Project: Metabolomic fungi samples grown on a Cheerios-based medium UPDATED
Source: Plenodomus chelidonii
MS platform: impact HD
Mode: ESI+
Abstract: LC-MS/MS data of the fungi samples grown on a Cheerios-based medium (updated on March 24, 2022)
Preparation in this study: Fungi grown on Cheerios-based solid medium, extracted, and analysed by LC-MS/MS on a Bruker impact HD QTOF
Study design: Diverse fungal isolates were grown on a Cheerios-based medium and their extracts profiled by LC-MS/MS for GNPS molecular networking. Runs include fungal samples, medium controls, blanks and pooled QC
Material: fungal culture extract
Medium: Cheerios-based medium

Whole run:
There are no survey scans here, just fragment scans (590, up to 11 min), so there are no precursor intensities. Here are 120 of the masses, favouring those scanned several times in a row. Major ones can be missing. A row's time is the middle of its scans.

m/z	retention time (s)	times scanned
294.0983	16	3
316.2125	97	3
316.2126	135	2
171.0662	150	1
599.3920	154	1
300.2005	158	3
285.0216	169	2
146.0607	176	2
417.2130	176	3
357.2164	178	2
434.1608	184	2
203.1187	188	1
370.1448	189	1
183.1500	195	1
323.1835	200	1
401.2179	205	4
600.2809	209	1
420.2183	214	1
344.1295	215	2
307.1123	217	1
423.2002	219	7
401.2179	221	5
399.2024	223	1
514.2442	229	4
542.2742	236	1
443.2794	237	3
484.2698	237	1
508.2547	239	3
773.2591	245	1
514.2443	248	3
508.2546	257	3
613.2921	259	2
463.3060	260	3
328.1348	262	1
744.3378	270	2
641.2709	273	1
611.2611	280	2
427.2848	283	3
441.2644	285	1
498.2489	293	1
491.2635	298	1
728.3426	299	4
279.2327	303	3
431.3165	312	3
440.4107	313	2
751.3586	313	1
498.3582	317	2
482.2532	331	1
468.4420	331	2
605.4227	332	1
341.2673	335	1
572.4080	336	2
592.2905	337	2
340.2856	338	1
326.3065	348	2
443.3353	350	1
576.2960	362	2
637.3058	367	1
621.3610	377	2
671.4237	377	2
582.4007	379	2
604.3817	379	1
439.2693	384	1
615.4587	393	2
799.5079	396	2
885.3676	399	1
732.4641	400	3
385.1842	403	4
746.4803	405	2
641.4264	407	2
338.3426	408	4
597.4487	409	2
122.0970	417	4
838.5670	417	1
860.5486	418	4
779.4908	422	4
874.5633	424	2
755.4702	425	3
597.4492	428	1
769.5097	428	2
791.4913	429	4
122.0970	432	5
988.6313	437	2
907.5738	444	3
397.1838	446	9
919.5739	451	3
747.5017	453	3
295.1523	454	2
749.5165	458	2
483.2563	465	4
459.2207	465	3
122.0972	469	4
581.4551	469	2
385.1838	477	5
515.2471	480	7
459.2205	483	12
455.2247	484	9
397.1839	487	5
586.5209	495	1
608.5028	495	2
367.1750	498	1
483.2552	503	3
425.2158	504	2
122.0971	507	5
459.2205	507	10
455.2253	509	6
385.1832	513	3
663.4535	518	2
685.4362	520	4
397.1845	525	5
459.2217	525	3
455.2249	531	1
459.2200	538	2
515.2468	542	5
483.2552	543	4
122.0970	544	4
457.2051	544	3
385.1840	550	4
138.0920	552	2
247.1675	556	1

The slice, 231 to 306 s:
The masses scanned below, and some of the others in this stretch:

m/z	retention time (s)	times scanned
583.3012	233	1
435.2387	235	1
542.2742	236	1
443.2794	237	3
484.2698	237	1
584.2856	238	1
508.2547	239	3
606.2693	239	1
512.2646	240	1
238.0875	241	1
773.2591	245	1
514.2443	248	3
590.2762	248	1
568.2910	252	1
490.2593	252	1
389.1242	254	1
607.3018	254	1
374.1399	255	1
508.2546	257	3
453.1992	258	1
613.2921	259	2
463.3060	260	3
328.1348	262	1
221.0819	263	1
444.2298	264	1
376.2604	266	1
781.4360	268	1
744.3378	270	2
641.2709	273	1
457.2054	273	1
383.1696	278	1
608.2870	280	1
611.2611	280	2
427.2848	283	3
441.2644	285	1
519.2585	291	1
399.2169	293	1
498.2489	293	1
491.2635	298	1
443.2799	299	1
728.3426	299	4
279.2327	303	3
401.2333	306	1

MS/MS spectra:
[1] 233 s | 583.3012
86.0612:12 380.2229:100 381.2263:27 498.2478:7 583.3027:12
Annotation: Best ion formula, uncertain: C30H44N2NaO8+. Another ion of the same compound would help confirm this.
Peak assignments:
  583.3027 = C30H44N2NaO8+ precursor
  498.2478 = C26H37NNaO7+
  380.2229 = C22H31NNaO3+
  86.0612 = C4H8NO+

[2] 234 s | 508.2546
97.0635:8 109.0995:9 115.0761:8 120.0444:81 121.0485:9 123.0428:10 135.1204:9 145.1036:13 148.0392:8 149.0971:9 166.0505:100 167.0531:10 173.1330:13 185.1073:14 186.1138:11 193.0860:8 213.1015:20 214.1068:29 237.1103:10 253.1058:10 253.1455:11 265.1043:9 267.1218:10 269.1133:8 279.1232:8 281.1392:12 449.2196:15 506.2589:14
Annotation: By mass alone: 173.1330 C13H17+, 149.0971 C10H13O+, 115.0761 C6H11O2+.

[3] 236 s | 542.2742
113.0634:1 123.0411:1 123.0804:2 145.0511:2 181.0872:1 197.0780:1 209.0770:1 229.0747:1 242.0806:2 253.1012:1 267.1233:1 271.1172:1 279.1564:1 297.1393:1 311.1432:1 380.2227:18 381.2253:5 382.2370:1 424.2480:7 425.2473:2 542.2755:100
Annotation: Best ion formula, uncertain: C28H41NNaO8+.
Peak assignments:
  542.2755 = C28H41NNaO8+ precursor
  424.2480 = C24H35NNaO4+
  382.2370 = C22H33NNaO3+
  380.2227 = C22H31NNaO3+
  271.1172 = C11H20NaO6+
  267.1233 = C14H19O5+
  242.0806 = C12H13NNaO3+
  181.0872 = C10H13O3+
  145.0511 = C6H9O4+
  123.0804 = C8H11O+

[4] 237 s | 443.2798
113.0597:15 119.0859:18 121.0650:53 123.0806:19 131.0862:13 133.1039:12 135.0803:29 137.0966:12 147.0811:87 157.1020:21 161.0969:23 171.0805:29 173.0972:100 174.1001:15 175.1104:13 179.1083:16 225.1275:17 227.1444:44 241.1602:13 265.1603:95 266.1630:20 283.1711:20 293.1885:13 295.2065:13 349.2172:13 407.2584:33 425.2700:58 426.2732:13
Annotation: C27H39O5+; most likely C27H38O5 as [M+H]+. No structure assigned. Likely class: Steroids and steroid derivatives.
Peak assignments:
  425.2700 = C27H37O4+
  407.2584 = C27H35O3+
  349.2172 = C24H29O2+
  295.2065 = C21H27O+
  283.1711 = C19H23O2+
  265.1603 = C19H21O+
  241.1602 = C17H21O+
  227.1444 = C16H19O+
  225.1275 = C16H17O+
  179.1083 = C11H15O2+
  173.0972 = C12H13O+
  171.0805 = C12H11O+
  161.0969 = C11H13O+
  157.1020 = C12H13+
  147.0811 = C10H11O+
  137.0966 = C9H13O+
  135.0803 = C9H11O+
  131.0862 = C10H11+
  123.0806 = C8H11O+
  121.0650 = C8H9O+
  119.0859 = C9H11+
  113.0597 = C6H9O2+

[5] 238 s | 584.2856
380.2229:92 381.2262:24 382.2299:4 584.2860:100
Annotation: Candidate ion formulas, none certain: C30H43NNaO9+, score 0.43.

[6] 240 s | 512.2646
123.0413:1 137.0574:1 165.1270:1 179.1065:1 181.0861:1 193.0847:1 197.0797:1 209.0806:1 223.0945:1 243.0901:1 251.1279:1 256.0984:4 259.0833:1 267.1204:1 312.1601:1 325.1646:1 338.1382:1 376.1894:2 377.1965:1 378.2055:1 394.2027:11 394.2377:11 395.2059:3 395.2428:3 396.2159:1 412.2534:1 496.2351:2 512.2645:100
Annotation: Best ion formula, uncertain: C27H39NNaO7+.
Peak assignments:
  512.2645 = C27H39NNaO7+ precursor
  496.2351 = C26H35NNaO7+
  396.2159 = C22H31NNaO4+
  394.2377 = C23H33NNaO3+
  378.2055 = C22H29NNaO3+
  376.1894 = C22H27NNaO3+
  338.1382 = C18H21NNaO4+
  325.1646 = C15H26NaO6+
  259.0833 = C11H15O7+
  256.0984 = C15H14NO3+
  251.1279 = C12H20NaO4+
  223.0945 = C10H16NaO4+
  197.0797 = C8H14NaO4+
  193.0847 = C9H14NaO3+
  181.0861 = C10H13O3+

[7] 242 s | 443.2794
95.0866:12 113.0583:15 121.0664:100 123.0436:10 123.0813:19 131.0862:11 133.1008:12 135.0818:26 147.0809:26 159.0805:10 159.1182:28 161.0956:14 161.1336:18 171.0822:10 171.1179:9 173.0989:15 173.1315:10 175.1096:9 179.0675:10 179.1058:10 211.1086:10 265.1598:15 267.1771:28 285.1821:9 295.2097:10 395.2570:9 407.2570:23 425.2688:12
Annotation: C27H39O5+; most likely C27H38O5 as [M+H]+. No structure assigned. Likely class: Steroids and steroid derivatives.
Peak assignments:
  267.1771 = C19H23O+
  265.1598 = C19H21O+
  171.1179 = C13H15+
  171.0822 = C12H11O+
  161.1336 = C12H17+
  159.1182 = C12H15+
  159.0805 = C11H11O+
  147.0809 = C10H11O+
  135.0818 = C9H11O+
  131.0862 = C10H11+
  123.0813 = C8H11O+
  121.0664 = C8H9O+
  95.0866 = C7H11+

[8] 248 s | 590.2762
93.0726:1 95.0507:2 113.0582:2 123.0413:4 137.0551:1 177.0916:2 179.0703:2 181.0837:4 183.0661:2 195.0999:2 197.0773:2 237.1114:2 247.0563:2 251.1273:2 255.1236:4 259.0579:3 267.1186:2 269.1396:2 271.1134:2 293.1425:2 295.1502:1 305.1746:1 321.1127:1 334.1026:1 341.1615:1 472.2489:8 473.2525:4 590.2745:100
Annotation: Not annotated.

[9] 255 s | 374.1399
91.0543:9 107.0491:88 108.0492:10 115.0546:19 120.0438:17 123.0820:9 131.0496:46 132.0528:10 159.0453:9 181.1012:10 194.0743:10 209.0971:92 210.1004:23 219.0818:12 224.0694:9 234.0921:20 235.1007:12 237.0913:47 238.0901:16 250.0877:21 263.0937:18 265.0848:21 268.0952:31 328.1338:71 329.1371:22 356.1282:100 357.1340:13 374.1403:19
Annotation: Best ion formula, uncertain: C23H20NO4+.
Peak assignments:
  374.1403 = C23H20NO4+ precursor
  328.1338 = C22H18NO2+
  250.0877 = C16H12NO2+
  237.0913 = C16H13O2+
  235.1007 = C16H13NO+•
  234.0921 = C16H12NO+
  219.0818 = C16H11O+
  209.0971 = C15H13O+
  194.0743 = C14H10O+•
  181.1012 = C14H13+
  159.0453 = C10H7O2+
  131.0496 = C9H7O+
  123.0820 = C8H11O+
  115.0546 = C9H7+
  107.0491 = C7H7O+
  91.0543 = C7H7+

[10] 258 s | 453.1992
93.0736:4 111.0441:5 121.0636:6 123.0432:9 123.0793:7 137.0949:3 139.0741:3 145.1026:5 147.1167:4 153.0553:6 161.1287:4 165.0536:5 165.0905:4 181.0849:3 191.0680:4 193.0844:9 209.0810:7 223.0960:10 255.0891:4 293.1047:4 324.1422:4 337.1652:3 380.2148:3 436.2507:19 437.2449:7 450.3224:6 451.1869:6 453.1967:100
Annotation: By mass alone: 153.0553 C8H9O3+, 145.1026 C11H13+.

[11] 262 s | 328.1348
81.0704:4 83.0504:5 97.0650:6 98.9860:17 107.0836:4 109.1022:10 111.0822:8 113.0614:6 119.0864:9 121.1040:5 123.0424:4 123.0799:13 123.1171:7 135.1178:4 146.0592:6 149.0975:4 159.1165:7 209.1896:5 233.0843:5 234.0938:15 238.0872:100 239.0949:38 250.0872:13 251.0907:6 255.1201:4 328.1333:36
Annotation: Losses from the precursor: C6H6 to 250.0872. By mass alone: 123.1171 C9H15+, 119.0864 C9H11+, 109.1022 C8H13+.

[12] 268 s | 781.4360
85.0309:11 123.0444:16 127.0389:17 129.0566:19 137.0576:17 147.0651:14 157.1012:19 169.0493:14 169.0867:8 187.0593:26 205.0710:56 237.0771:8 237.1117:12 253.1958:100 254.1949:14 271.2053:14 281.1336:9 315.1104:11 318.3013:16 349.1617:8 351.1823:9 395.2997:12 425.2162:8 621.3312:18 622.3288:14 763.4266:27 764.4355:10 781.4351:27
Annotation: C41H65O14+; most likely C41H64O14 as [M+H]+. No structure assigned. Likely class: Steroids and steroid derivatives. This scan alone may not settle the call.
Peak assignments:
  781.4351 = C41H65O14+ precursor
  621.3312 = C33H49O11+
  351.1823 = C19H27O6+
  349.1617 = C26H21O+
  315.1104 = C14H19O8+
  281.1336 = C22H17+
  253.1958 = C19H25+
  237.0771 = C12H13O5+
  205.0710 = C8H13O6+
  169.0867 = C9H13O3+
  157.1012 = C12H13+
  147.0651 = C6H11O4+
  127.0389 = C6H7O3+

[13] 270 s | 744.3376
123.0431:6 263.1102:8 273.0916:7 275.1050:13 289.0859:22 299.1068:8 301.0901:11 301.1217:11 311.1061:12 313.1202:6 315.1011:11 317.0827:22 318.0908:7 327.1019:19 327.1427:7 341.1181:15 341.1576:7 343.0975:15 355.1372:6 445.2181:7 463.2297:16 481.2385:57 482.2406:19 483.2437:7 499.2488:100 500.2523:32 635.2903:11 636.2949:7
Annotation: Candidate ion formulas, none certain: C40H51NNaO11+, score 0.16.

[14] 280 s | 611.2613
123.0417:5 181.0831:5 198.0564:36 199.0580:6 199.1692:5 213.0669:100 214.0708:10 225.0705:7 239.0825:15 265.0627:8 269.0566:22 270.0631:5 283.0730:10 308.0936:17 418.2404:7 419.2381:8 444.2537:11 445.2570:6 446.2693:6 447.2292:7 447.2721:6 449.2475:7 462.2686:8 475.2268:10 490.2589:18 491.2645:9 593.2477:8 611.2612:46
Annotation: Candidate ion formulas, none certain: C32H39N2O10+, score 0.58. The first would be C32H38N2O10 as [M+H]+. Assuming C32H39N2O10+: peaks explained: 475.2268 C28H31N2O5+, 462.2686 C29H36NO4+, 449.2475 C27H33N2O4+, 447.2292 C27H31N2O4+, 419.2381 C31H31O+, 418.2404 C27H32NO3+, 308.0936 C18H14NO4+, 283.0730 C15H11N2O4+, 270.0631 C11H12NO7+, 269.0566 C14H9N2O4+, 265.0627 C15H9N2O3+, 239.0825 C14H11N2O2+, 213.0669 C12H9N2O2+, 198.0564 C12H8NO2+, 181.0831 C5H13N2O5+.

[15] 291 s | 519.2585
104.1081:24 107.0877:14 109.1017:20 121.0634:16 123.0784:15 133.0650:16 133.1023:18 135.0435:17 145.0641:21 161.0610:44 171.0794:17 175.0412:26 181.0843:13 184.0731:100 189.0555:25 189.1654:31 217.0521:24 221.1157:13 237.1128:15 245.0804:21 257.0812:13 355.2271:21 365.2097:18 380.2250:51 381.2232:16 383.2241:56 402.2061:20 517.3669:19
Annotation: By mass alone: 133.1023 C10H13+, 109.1017 C8H13+, 104.1081 C5H14NO+. Commonly read as 104.1081 (choline), though other structures fit.

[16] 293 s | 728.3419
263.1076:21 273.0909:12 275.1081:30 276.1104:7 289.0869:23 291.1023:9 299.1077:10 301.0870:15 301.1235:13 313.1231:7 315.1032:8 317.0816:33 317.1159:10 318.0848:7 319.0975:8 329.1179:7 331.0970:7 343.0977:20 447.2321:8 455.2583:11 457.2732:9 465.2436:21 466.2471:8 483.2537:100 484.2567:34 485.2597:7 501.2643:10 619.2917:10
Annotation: Candidate ion formulas, none certain: C35H55NO13P+, score 0.09.

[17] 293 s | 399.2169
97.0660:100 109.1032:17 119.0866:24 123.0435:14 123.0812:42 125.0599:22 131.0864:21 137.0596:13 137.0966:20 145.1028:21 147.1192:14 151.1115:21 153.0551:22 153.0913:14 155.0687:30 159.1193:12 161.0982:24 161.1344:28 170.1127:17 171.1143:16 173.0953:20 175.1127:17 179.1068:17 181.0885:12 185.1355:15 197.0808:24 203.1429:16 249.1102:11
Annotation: Best ion formula, uncertain: C24H31O5+. Another ion of the same compound would help confirm this.
Peak assignments:
  179.1068 = C11H15O2+
  175.1127 = C12H15O+
  161.1344 = C12H17+
  153.0913 = C9H13O2+
  153.0551 = C8H9O3+
  145.1028 = C11H13+
  137.0966 = C9H13O+
  131.0864 = C10H11+
  125.0599 = C7H9O2+
  123.0812 = C8H11O+
  119.0866 = C9H11+
  97.0660 = C6H9O+

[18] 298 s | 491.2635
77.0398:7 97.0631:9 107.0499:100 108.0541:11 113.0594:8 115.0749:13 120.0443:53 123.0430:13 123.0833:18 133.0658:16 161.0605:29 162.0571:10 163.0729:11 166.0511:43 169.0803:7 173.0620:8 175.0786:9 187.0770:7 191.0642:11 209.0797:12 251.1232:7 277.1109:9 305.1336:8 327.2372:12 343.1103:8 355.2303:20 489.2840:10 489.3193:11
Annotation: By mass alone: 107.0499 C7H7O+.

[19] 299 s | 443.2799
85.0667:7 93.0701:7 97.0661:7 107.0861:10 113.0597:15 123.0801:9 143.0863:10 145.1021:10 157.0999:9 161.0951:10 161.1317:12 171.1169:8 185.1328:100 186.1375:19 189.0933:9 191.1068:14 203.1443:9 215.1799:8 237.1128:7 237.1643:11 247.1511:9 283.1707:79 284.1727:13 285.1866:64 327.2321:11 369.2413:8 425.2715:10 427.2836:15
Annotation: Best ion formula, uncertain: C27H39O5+.
Peak assignments:
  425.2715 = C27H37O4+
  327.2321 = C22H31O2+
  285.1866 = C19H25O2+
  283.1707 = C19H23O2+
  237.1643 = C18H21+
  237.1128 = C13H17O4+
  215.1799 = C16H23+
  203.1443 = C14H19O+
  191.1068 = C12H15O2+
  185.1328 = C14H17+
  171.1169 = C13H15+
  145.1021 = C11H13+
  143.0863 = C11H11+
  123.0801 = C8H11O+
  113.0597 = C6H9O2+
  107.0861 = C8H11+
  97.0661 = C6H9O+
  93.0701 = C7H9+

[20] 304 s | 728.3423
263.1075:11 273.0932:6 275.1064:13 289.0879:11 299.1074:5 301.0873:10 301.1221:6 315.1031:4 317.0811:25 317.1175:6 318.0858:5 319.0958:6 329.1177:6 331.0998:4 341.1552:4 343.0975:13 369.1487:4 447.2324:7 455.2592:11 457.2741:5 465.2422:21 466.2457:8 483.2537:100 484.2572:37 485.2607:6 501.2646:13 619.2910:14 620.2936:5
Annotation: Candidate ion formulas, none certain: C35H55NO13P+, score 0.12.

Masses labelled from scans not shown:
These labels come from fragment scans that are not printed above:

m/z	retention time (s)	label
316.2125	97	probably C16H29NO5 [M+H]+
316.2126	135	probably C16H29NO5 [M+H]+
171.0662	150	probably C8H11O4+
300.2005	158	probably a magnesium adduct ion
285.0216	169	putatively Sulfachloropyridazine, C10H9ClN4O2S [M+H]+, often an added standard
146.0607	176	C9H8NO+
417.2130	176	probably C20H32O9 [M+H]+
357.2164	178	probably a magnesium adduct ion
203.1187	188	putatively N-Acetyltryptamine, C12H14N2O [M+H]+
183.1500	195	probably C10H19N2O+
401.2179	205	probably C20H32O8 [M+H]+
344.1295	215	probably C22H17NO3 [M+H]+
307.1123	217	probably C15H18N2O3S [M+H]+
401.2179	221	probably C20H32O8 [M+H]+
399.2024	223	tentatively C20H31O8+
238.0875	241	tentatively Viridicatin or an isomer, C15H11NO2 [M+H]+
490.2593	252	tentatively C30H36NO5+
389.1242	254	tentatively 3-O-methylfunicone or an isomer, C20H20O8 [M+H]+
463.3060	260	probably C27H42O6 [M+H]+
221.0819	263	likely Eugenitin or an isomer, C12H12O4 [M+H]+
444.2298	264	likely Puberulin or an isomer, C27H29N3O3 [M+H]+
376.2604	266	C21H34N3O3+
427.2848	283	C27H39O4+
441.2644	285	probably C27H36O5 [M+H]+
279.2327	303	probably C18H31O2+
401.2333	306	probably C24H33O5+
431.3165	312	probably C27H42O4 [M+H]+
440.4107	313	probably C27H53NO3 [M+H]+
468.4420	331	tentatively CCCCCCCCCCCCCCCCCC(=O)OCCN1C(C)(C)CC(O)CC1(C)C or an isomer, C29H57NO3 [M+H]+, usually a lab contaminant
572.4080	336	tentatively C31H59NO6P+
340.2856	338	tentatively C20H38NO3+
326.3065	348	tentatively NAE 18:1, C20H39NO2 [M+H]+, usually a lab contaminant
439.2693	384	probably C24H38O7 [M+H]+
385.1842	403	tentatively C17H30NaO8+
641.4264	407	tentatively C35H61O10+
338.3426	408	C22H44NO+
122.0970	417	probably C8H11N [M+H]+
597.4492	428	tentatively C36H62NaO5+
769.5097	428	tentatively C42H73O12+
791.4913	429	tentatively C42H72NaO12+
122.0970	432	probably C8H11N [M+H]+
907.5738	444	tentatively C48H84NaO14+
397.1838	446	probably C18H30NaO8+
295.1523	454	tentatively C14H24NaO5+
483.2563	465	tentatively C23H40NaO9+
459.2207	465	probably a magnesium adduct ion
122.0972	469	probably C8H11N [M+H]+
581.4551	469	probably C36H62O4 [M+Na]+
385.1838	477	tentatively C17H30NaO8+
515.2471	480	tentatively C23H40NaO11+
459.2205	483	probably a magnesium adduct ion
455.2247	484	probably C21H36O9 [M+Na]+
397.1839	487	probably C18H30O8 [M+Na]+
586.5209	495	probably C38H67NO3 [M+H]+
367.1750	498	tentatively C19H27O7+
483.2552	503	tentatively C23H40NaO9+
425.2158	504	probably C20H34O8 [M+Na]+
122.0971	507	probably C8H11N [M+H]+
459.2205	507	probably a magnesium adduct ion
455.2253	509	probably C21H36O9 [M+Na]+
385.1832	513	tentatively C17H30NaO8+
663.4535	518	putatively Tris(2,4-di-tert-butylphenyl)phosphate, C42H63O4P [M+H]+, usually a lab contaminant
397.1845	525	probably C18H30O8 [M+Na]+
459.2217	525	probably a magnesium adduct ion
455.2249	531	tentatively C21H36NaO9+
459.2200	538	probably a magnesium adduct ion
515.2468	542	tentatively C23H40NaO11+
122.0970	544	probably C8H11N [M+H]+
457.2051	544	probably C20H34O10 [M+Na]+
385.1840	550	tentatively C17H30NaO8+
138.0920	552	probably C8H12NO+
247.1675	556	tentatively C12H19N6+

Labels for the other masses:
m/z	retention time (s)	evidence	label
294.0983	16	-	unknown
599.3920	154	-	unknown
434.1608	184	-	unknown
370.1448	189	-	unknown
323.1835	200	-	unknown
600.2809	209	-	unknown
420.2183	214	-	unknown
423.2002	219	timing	probably [M+Na]+ of the molecule that gives 401.2179 (C20H32O8)
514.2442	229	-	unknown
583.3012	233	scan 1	tentatively C30H44N2NaO8+
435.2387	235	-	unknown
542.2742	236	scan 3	tentatively C28H41NNaO8+
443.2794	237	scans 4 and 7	probably C27H38O5 [M+H]+
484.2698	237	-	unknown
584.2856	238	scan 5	unknown
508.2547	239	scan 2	unknown
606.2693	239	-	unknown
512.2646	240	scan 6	tentatively C27H39NNaO7+
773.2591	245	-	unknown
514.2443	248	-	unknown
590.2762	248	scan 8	unknown
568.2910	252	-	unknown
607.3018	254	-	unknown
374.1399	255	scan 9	tentatively C23H20NO4+
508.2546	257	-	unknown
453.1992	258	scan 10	unknown
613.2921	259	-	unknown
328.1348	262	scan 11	unknown
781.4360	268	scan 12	probably C41H64O14 [M+H]+
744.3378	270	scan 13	unknown
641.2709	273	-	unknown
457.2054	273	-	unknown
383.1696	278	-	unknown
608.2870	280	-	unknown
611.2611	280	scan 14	unknown
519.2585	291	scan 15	unknown
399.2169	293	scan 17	tentatively C24H31O5+
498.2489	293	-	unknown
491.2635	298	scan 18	unknown
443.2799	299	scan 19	tentatively C27H39O5+
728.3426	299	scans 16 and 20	unknown
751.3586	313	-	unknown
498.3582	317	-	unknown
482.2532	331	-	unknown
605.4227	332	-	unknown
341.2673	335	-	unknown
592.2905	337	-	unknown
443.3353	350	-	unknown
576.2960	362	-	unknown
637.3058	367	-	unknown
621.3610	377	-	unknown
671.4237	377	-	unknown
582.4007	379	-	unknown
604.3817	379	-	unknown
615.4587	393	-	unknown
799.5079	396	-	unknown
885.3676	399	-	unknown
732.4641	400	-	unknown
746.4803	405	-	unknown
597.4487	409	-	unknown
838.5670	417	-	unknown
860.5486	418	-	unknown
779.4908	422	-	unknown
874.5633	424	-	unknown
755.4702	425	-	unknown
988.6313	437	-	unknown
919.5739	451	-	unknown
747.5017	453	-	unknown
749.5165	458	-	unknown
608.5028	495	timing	probably [M+Na]+ of the molecule that gives 586.5209 (C38H67NO3)
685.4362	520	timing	probably [M+Na]+ of the molecule that gives 663.4535 (putatively Tris(2,4-di-tert-butylphenyl)phosphate), usually a lab contaminant
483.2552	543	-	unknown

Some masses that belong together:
- At 221 s, 2 masses probably come from one molecule, C20H32O8: 401.2179 [M+H]+ and 423.2002 [M+Na]+.
- At 495 s, 2 masses probably come from one molecule, C38H67NO3: 586.5209 [M+H]+ and 608.5028 [M+Na]+.
- At 518 s, 2 masses probably come from one molecule, putatively Tris(2,4-di-tert-butylphenyl)phosphate (C42H63O4P), usually a lab contaminant: 663.4535 [M+H]+ and 685.4362 [M+Na]+.